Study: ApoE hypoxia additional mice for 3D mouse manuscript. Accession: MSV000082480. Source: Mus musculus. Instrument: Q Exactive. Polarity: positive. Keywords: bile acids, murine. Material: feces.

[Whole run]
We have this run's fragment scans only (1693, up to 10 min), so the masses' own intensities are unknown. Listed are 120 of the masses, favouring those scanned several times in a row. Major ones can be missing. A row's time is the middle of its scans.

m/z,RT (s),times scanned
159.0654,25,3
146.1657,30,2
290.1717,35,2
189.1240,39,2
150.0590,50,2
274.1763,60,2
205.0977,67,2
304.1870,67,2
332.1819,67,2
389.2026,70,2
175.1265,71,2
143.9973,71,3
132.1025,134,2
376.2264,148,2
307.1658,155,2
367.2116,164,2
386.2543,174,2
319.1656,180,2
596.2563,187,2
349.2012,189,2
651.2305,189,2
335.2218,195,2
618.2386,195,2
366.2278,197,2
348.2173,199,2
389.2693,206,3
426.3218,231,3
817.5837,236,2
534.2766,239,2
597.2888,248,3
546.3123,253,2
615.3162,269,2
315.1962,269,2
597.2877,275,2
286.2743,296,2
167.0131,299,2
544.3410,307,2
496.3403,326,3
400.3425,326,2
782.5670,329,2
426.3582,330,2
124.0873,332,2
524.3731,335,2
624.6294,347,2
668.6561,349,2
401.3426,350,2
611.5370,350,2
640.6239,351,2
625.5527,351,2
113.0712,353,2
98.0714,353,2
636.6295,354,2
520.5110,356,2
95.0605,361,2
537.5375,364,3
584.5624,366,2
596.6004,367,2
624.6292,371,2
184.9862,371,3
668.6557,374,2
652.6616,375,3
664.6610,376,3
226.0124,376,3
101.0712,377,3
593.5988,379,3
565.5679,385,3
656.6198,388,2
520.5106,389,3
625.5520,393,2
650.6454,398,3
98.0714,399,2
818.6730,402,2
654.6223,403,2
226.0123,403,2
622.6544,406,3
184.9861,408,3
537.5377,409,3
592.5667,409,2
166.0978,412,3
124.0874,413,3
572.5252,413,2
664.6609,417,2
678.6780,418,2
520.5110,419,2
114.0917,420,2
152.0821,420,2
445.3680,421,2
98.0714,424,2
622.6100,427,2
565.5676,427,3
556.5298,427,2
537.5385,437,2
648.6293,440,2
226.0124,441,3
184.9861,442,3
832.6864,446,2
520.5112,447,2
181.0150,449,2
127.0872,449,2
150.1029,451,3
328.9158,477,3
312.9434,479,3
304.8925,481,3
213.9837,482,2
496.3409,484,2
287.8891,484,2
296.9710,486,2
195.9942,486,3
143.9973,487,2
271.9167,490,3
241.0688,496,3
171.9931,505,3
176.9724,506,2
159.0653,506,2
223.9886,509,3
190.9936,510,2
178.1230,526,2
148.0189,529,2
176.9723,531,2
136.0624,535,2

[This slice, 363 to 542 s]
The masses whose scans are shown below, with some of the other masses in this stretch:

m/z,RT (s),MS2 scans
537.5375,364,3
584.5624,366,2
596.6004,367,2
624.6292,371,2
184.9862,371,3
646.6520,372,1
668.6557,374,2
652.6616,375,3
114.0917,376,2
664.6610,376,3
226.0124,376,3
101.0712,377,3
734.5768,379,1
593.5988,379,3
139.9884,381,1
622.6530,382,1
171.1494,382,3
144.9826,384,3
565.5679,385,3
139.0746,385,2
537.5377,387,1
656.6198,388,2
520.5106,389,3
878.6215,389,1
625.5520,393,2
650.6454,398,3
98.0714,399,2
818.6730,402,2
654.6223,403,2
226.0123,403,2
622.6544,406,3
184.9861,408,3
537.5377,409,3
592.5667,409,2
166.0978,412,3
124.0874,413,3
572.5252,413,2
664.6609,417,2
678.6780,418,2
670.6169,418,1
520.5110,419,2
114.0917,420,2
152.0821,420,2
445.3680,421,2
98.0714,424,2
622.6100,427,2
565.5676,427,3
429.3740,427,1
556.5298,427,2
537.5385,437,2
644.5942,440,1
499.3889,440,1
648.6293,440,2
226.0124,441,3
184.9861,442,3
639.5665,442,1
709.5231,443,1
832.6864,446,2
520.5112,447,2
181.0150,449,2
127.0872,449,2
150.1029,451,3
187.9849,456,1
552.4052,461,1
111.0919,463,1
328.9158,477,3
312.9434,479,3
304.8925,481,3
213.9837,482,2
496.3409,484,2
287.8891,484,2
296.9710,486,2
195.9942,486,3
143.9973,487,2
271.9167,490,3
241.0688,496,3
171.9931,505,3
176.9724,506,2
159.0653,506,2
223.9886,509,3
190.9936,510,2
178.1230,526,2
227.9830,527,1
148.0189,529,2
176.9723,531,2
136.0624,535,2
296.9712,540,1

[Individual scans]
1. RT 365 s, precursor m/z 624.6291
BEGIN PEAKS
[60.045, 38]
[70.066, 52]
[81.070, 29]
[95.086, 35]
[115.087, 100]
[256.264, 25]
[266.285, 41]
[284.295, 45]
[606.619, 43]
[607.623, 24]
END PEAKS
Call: Composition C40H82NO3+; not identified further. (p = 0.96).
Fragment ions:
  60.045 C2H6NO+
  70.066 C4H8N+
  81.070 C6H9+
  95.086 C7H11+
  256.264 C16H34NO+
  266.285 C18H36N+
  284.295 C18H38NO+
  606.619 C40H80NO2+ loss of H2O

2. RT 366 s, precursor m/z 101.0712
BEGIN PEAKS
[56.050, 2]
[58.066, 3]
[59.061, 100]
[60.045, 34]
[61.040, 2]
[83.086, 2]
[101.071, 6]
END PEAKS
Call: Ion formula probably C4H9N2O+. (p = 0.88).
Fragment ions:
  59.061 C2H7N2+ loss of C2H2O
  60.045 C2H6NO+ loss of C2H3N
  101.071 C4H9N2O+ (precursor)

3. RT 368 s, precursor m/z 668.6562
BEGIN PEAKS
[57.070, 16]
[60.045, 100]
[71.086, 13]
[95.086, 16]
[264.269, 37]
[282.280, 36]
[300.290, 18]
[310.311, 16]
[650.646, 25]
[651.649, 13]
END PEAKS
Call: Likely the lipid Cer 42:0;O3 (C42H85NO4, [M+H]+). (p = 0.73).
Fragment ions:
  57.070 C4H9+
  60.045 C2H6NO+
  71.086 C5H11+
  95.086 C7H11+
  264.269 C18H34N+
  282.280 C18H36NO+
  300.290 C18H38NO2+
  310.311 C20H40NO+
  650.646 C42H84NO3+ loss of H2O

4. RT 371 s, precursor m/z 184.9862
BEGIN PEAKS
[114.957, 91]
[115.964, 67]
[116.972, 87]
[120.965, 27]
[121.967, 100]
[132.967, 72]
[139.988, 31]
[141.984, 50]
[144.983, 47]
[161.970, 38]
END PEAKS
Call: Reads as inorganic or metal-containing ion. (p = 0.80)

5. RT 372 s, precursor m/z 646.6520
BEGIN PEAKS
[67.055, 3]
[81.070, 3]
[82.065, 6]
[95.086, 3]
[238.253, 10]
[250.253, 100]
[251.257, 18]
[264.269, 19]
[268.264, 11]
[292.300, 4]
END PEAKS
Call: Ion formula probably C43H84NO2+. This ion alone may not settle the call. (p = 0.57).
Fragment ions:
  82.065 C5H8N+
  238.253 C16H32N+
  250.253 C17H32N+
  264.269 C18H34N+
  268.264 C17H34NO+

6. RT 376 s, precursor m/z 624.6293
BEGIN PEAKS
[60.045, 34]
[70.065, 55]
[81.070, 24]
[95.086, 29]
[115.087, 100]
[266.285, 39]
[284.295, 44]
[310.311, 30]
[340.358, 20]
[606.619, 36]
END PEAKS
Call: Ion formula probably C40H82NO3+. A better scan would help confirm this. (p = 0.86).
Fragment ions:
  60.045 C2H6NO+
  70.065 C4H8N+
  81.070 C6H9+
  95.086 C7H11+
  266.285 C18H36N+
  284.295 C18H38NO+
  310.311 C20H40NO+
  340.358 C22H46NO+
  606.619 C40H80NO2+ loss of H2O

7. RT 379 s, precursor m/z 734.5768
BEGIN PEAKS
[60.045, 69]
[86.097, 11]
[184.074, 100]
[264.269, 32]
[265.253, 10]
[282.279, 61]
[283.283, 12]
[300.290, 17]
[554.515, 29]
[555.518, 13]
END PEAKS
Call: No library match. No formula scored well. Mass differences fit C6H12O6 to 554.515. Small ions: 86.097 C5H12N+, 60.045 C2H6NO+.

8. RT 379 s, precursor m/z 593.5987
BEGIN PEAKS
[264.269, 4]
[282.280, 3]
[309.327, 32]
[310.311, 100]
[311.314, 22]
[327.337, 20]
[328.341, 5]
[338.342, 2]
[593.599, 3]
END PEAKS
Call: [M+H]+ of C38H76N2O2; probably CCCCCCCCCCCCCCCCCC(=O)NCCNC(=O)CCCCCCCCCCCCCCCCC or a near isomer. (p = 0.75).
Fragment ions:
  264.269 C18H34N+
  309.327 C20H41N2+
  310.311 C20H40NO+
  327.337 C20H43N2O+
  593.599 C38H77N2O2+ (precursor)

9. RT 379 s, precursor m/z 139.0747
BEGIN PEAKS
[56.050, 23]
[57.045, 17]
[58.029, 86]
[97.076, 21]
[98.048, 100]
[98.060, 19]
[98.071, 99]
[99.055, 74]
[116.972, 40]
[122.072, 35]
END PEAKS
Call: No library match. No formula scored well. Small ions: 122.072 C6H8N3+, 99.055 C4H7N2O+, 98.071 C4H8N3+, 98.060 C5H8NO+, 97.076 C5H9N2+.

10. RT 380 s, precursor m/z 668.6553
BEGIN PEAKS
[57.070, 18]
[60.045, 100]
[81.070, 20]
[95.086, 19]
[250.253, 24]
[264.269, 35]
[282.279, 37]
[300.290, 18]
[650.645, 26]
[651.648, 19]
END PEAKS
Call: Likely the lipid Cer 42:0;O3 (C42H85NO4, [M+H]+). (p = 0.71).
Fragment ions:
  57.070 C4H9+
  60.045 C2H6NO+
  81.070 C6H9+
  95.086 C7H11+
  250.253 C17H32N+
  264.269 C18H34N+
  282.279 C18H36NO+
  300.290 C18H38NO2+
  650.645 C42H84NO3+ loss of H2O

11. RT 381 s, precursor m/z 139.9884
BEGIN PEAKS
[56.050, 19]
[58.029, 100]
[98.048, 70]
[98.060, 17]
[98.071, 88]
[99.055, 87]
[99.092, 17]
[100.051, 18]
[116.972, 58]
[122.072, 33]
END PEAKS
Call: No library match. No formula scored well.

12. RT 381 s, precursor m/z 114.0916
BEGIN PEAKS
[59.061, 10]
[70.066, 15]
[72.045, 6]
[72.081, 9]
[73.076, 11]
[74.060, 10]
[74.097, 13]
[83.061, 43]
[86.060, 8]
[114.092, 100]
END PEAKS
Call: Ion C6H12NO+, likely [M+H]+ of C6H11NO; structure open. (p = 0.77).
Structure candidates for C6H11NO [M+H]+, most likely first:
  Caprolactam, OC1=NCCCCC1, p=0.48
  3-iminohexan-2-one, CCCC(=N)C(C)=O, p=0.06
  other, p=0.46
Fragment ions:
  70.066 C4H8N+ loss of C2H4O
  72.045 C3H6NO+ loss of C3H6
  72.081 C4H10N+ loss of C2H2O
  74.060 C3H8NO+ loss of C3H4
  86.060 C4H8NO+ loss of C2H4
  114.092 C6H12NO+ (precursor)

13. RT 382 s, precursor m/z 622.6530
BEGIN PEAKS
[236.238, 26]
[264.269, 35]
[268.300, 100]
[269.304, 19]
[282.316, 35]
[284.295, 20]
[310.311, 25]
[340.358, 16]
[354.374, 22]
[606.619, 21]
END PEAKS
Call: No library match. No formula scored well.

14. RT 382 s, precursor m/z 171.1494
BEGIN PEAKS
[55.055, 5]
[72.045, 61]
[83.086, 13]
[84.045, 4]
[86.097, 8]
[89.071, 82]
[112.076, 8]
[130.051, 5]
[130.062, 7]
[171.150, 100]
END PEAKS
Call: Ion C9H19N2O+, likely [M+H]+ of C9H18N2O; structure open. (p = 0.88).
Structure candidates for C9H18N2O [M+H]+, most likely first:
  3-Cyclohexyl-1,1-dimethylurea, CN(C)C(=O)NC1CCCCC1, p=0.27
  other, p=0.73
Fragment ions:
  55.055 C4H7+
  72.045 C3H6NO+ loss of C6H13N
  83.086 C6H11+ loss of C3H8N2O
  84.045 C4H6NO+ loss of C5H13N
  86.097 C5H12N+ loss of C4H7NO
  89.071 C3H9N2O+ loss of C6H10
  112.076 C6H10NO+ loss of C3H9N
  171.150 C9H19N2O+ (precursor)

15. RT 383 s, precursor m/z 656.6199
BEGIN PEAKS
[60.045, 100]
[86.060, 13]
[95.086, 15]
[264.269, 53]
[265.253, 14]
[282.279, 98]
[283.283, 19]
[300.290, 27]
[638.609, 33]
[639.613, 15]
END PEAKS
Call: A weak lead: Cer 40:0;O4, C40H81NO5, [M+H]+. (p = 0.58).
Fragment ions:
  60.045 C2H6NO+
  86.060 C4H8NO+
  95.086 C7H11+
  264.269 C18H34N+
  265.253 C18H33O+
  282.279 C18H36NO+
  300.290 C18H38NO2+
  638.609 C40H80NO4+ loss of H2O

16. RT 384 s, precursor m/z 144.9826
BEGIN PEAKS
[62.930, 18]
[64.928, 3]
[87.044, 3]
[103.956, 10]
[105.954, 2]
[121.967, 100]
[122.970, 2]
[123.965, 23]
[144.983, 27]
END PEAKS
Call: Reads as inorganic or metal-containing ion. (p = 0.80)

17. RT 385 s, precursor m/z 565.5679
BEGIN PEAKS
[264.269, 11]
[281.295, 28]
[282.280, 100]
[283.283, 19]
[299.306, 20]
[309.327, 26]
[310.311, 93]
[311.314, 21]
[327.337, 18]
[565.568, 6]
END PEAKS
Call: [M+H]+ of C36H72N2O2; probably N-[2-(hexadecanoylamino)ethyl]octadecanamide, CCCCCCCCCCCCCCCCCC(=O)NCCNC(=O)CCCCCCCCCCCCCCC or a near isomer. (p = 0.73). Likely class: Fatty Acyls.
Fragment ions:
  264.269 C18H34N+
  281.295 C18H37N2+
  282.280 C18H36NO+
  299.306 C18H39N2O+
  309.327 C20H41N2+
  310.311 C20H40NO+
  327.337 C20H43N2O+
  565.568 C36H73N2O2+ (precursor)

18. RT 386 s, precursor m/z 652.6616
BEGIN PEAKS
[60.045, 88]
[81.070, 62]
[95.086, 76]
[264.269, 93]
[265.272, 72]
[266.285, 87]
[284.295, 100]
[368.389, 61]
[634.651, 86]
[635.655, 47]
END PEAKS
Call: Ion C42H86NO3+, likely [M+H]+ of C42H85NO3; structure open. (p = 0.99).
Fragment ions:
  60.045 C2H6NO+
  81.070 C6H9+
  95.086 C7H11+
  264.269 C18H34N+
  266.285 C18H36N+
  284.295 C18H38NO+
  368.389 C24H50NO+
  634.651 C42H84NO2+ loss of H2O

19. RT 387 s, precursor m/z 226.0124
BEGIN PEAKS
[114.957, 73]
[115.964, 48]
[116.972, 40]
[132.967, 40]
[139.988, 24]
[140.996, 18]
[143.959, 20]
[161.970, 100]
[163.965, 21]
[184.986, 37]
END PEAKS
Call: Reads as inorganic or metal-containing ion. (p = 0.80)

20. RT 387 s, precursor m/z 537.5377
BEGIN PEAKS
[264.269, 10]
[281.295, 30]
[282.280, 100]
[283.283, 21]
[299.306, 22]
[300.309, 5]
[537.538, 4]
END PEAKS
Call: Tentatively N-[2-(hexadecanoylamino)ethyl]hexadecanamide, CCCCCCCCCCCCCCCC(=O)NCCNC(=O)CCCCCCCCCCCCCCC or a related isomer (C34H68N2O2, [M+H]+). (p = 0.68).
Fragment ions:
  264.269 C18H34N+
  281.295 C18H37N2+
  282.280 C18H36NO+
  299.306 C18H39N2O+
  537.538 C34H69N2O2+ (precursor)

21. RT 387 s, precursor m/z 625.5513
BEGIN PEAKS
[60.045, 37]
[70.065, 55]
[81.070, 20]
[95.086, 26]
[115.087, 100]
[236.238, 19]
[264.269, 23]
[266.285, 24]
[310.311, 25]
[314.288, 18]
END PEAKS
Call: Tentatively CCCCCCCCCCCCCCCCCC(=O)OC(CCCCCC)CCCCCCC(=O)NC(CCCN)C(=O)O or a related isomer (C37H72N2O5, [M+H]+). (p = 0.52).
Fragment ions:
  60.045 C2H6NO+
  70.065 C4H8N+
  81.070 C6H9+
  95.086 C7H11+
  115.087 C5H11N2O+
  236.238 C16H30N+
  264.269 C18H34N+
  266.285 C18H36N+
  310.311 C20H40NO+

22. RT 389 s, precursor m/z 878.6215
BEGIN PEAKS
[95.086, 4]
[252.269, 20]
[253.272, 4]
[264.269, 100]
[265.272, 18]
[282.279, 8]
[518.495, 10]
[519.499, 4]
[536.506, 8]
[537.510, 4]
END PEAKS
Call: A weak lead: Hex2Cer 34:1;O3, C46H87NO14, [M+H]+. (p = 0.71).
Fragment ions:
  252.269 C17H34N+
  264.269 C18H34N+
  282.279 C18H36NO+
  518.495 C34H64NO2+
  536.506 C34H66NO3+

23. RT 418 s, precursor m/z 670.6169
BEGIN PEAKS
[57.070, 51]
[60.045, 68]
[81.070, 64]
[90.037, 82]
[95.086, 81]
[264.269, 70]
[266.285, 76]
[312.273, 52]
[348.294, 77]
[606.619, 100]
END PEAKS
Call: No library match. Tentative formulas, best first: C41H84NO3S+, score 0.23. Small ions: 95.086 C7H11+, 81.070 C6H9+, 60.045 C2H6NO+, 57.070 C4H9+.

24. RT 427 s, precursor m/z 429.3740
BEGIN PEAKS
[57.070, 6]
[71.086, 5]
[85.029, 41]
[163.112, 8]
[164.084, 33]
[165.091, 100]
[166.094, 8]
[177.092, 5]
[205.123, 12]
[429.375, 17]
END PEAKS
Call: Ion formula probably C29H49O2+. A better scan would help confirm this. (p = 0.86).
Structure candidates for C29H48O2 [M+H]+, most likely first:
  CC(=CCCC(C)CCCC1(C)CCc2c(C)c(O)c(C)c(C)c2O1)CCCC(C)C, p=0.29
  Cc1c(C)c2c(c(C)c1O)CCC(C)(CCCC(C)CCCC(C)CCC1CC1C)O2, p=0.03
  other, p=0.68
Fragment ions:
  57.070 C4H9+
  71.086 C5H11+
  85.029 C4H5O2+
  163.112 C11H15O+
  164.084 C10H12O2+•
  165.091 C10H13O2+
  177.092 C11H13O2+
  205.123 C13H17O2+
  429.375 C29H49O2+ (precursor)

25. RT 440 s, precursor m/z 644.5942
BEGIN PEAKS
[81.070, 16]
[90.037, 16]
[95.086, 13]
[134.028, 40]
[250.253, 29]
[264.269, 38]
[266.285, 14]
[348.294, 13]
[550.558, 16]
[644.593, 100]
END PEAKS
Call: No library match. No formula scored well. Small ions: 95.086 C7H11+, 81.070 C6H9+.

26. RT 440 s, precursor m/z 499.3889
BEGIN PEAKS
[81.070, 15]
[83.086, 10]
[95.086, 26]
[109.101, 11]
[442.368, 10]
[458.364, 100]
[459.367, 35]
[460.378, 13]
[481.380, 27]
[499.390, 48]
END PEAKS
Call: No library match. No formula scored well. Mass differences fit H2O to 481.380. Small ions: 109.101 C8H13+, 95.086 C7H11+, 83.086 C6H11+, 81.070 C6H9+.

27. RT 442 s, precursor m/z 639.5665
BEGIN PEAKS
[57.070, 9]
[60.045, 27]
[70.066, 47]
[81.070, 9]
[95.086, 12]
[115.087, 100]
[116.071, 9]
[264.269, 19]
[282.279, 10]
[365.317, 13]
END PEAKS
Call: Tentatively CCCCCCCCCCCCCCC(=O)OC(CCCCCCCCC)CCCCCCCC(=O)NC(CCCN)C(=O)O or a related isomer (C38H74N2O5, [M+H]+). (p = 0.50). Likely class: Carboxylic acids and derivatives.
Structure candidates for C38H74N2O5 [M+H]+, most likely first:
  CCCCCCCCCCCCCCC(=O)OC(CCCCCCCCC)CCCCCCCC(=O)NC(CCCN)C(=O)O, p=0.07
  5-amino-2-(9-undecanoyloxydocosanoylamino)pentanoic acid, CCCCCCCCCCCCCC(CCCCCCCC(=O)NC(CCCN)C(=O)O)OC(=O)CCCCCCCCCC, p=0.05
  5-amino-2-(9-tridecanoyloxyicosanoylamino)pentanoic acid, CCCCCCCCCCCCC(=O)OC(CCCCCCCCCCC)CCCCCCCC(=O)NC(CCCN)C(=O)O, p=0.05
  5-amino-2-(9-decanoyloxytricosanoylamino)pentanoic acid, CCCCCCCCCCCCCCC(CCCCCCCC(=O)NC(CCCN)C(=O)O)OC(=O)CCCCCCCCC, p=0.05
  5-amino-2-(9-dodecanoyloxyhenicosanoylamino)pentanoic acid, CCCCCCCCCCCCC(CCCCCCCC(=O)NC(CCCN)C(=O)O)OC(=O)CCCCCCCCCCC, p=0.04
  other, p=0.74
Fragment ions:
  57.070 C4H9+
  60.045 C2H6NO+
  70.066 C4H8N+
  81.070 C6H9+
  95.086 C7H11+
  115.087 C5H11N2O+
  116.071 C5H10NO2+
  264.269 C18H34N+
  282.279 C18H36NO+
  365.317 C22H41N2O2+

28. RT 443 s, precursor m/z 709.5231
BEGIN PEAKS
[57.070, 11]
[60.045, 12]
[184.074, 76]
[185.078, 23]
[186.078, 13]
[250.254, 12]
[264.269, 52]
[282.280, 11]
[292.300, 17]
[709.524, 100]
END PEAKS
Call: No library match. No formula scored well. Small ions: 60.045 C2H6NO+, 57.070 C4H9+.

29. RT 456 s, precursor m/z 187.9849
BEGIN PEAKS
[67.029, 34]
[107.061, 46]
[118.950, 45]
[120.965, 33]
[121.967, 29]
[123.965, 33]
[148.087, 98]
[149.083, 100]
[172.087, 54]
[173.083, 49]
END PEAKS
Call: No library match. No formula scored well. Small ions: 67.029 C3H3N2+.

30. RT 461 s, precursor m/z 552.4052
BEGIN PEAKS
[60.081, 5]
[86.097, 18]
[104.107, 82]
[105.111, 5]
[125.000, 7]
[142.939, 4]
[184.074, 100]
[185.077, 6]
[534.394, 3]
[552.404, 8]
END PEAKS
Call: Ion C28H59NO7P+, likely [M+H]+ of C28H58NO7P; structure open. (p = 0.98).
Fragment ions:
  60.081 C3H10N+
  86.097 C5H12N+
  104.107 C5H14NO+
  125.000 C2H6O4P+
  184.074 C5H15NO4P+
  552.404 C28H59NO7P+ (precursor)

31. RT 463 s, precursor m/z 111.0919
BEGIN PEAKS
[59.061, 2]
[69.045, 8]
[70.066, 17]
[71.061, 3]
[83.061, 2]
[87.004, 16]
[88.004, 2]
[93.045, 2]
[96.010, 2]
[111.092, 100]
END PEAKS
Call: Composition C6H11N2+; not identified further. A better scan would help confirm this. (p = 0.98).
Fragment ions:
  59.061 C2H7N2+ loss of C4H4
  69.045 C3H5N2+ loss of C3H6
  70.066 C4H8N+ loss of C2H3N
  71.061 C3H7N2+ loss of C3H4
  83.061 C4H7N2+ loss of C2H4
  111.092 C6H11N2+ (precursor)

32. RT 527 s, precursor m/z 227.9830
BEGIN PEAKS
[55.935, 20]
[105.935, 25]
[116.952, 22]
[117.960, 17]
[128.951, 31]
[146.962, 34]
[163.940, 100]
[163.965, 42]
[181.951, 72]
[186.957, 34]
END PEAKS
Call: Reads as inorganic or metal-containing ion. (p = 0.80)

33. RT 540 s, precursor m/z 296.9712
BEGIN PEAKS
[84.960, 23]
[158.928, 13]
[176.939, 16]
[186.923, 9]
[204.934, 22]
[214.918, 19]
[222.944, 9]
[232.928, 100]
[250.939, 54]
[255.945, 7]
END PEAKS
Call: Reads as inorganic or metal-containing ion. (p = 0.80)

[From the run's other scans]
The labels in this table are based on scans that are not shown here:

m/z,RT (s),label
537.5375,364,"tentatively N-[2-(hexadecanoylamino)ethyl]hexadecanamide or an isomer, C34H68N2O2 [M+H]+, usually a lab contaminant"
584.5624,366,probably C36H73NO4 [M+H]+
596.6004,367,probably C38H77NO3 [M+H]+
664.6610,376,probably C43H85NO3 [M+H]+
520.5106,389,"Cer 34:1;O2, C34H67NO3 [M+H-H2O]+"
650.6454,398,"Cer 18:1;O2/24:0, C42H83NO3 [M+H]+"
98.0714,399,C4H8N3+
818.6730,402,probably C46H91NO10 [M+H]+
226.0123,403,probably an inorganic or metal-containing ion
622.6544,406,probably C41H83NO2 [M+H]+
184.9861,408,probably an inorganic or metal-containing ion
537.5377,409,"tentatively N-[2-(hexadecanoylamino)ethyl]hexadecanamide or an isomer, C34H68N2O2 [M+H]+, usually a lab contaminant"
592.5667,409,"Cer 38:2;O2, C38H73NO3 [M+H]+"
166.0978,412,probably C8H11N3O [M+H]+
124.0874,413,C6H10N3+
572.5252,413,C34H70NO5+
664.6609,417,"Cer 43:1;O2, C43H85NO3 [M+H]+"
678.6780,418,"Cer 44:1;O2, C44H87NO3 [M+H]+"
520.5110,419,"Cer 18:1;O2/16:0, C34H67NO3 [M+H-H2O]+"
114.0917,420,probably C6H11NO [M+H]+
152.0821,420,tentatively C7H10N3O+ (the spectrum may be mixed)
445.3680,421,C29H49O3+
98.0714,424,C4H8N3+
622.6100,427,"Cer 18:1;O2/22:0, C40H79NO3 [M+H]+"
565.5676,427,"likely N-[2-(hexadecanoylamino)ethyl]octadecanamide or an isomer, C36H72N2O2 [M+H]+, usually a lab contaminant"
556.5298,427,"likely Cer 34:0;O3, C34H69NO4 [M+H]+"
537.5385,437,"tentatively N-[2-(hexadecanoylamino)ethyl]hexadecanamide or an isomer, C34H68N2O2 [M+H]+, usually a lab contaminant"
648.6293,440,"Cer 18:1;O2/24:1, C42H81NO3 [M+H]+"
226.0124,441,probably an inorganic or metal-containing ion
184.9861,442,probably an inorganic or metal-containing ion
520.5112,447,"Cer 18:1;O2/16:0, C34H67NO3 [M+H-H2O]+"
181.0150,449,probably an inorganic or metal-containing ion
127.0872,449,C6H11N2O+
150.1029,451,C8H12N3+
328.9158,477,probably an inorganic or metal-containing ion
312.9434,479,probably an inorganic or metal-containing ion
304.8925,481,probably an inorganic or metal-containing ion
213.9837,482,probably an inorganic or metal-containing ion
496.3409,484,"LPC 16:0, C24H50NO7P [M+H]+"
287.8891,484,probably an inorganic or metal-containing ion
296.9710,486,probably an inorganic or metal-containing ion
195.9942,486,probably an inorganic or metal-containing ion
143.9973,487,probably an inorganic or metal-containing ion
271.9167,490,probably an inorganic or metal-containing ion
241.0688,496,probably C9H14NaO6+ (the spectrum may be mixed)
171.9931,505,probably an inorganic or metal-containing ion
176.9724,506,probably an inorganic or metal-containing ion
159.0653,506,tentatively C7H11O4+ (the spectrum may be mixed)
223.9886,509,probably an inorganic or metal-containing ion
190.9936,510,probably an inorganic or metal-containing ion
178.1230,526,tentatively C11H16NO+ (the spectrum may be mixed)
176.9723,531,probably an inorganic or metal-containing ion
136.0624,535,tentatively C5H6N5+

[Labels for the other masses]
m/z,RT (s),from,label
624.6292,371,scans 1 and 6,C40H82NO3+
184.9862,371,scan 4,probably an inorganic or metal-containing ion
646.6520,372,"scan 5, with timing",probably [M+H-H2O]+ of the molecule that gives 664.6610 (C43H85NO3)
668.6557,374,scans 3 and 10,"likely Cer 42:0;O3, C42H85NO4 [M+H]+"
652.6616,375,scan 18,probably C42H85NO3 [M+H]+
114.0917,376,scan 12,probably C6H11NO [M+H]+
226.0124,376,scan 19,probably an inorganic or metal-containing ion
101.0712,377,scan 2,tentatively C4H9N2O+
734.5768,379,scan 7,not assigned
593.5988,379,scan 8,"likely CCCCCCCCCCCCCCCCCC(=O)NCCNC(=O)CCCCCCCCCCCCCCCCC or an isomer, C38H76N2O2 [M+H]+, usually a lab contaminant"
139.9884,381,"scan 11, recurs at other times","not assigned (perhaps background, or a peak's tail)"
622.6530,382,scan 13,not assigned
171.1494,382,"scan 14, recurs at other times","probably C9H18N2O [M+H]+ (perhaps background, or a peak's tail)"
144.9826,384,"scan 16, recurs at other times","probably an inorganic or metal-containing ion (perhaps background, or a peak's tail)"
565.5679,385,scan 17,"likely N-[2-(hexadecanoylamino)ethyl]octadecanamide or an isomer, C36H72N2O2 [M+H]+, usually a lab contaminant"
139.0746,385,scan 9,not assigned
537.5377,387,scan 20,"tentatively N-[2-(hexadecanoylamino)ethyl]hexadecanamide or an isomer, C34H68N2O2 [M+H]+, usually a lab contaminant"
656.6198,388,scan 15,"tentatively Cer 40:0;O4, C40H81NO5 [M+H]+"
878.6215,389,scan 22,"tentatively Hex2Cer 34:1;O3, C46H87NO14 [M+H]+"
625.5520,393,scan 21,"tentatively CCCCCCCCCCCCCCCCCC(=O)OC(CCCCCC)CCCCCCC(=O)NC(CCCN)C(=O)O or an isomer, C37H72N2O5 [M+H]+"
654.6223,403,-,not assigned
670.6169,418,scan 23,not assigned
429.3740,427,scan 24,tentatively C29H49O2+
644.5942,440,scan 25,not assigned
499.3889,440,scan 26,not assigned
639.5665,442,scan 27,"tentatively CCCCCCCCCCCCCCC(=O)OC(CCCCCCCCC)CCCCCCCC(=O)NC(CCCN)C(=O)O or an isomer, C38H74N2O5 [M+H]+"
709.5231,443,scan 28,not assigned
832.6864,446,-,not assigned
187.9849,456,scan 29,not assigned
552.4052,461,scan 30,probably C28H58NO7P [M+H]+
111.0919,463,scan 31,probably C6H11N2+
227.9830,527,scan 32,probably an inorganic or metal-containing ion
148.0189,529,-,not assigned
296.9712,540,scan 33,probably an inorganic or metal-containing ion

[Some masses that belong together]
- At 376 s, 2 masses probably come from one molecule, C43H85NO3: 664.6610 [M+H]+ and 646.6520 [M+H-H2O]+.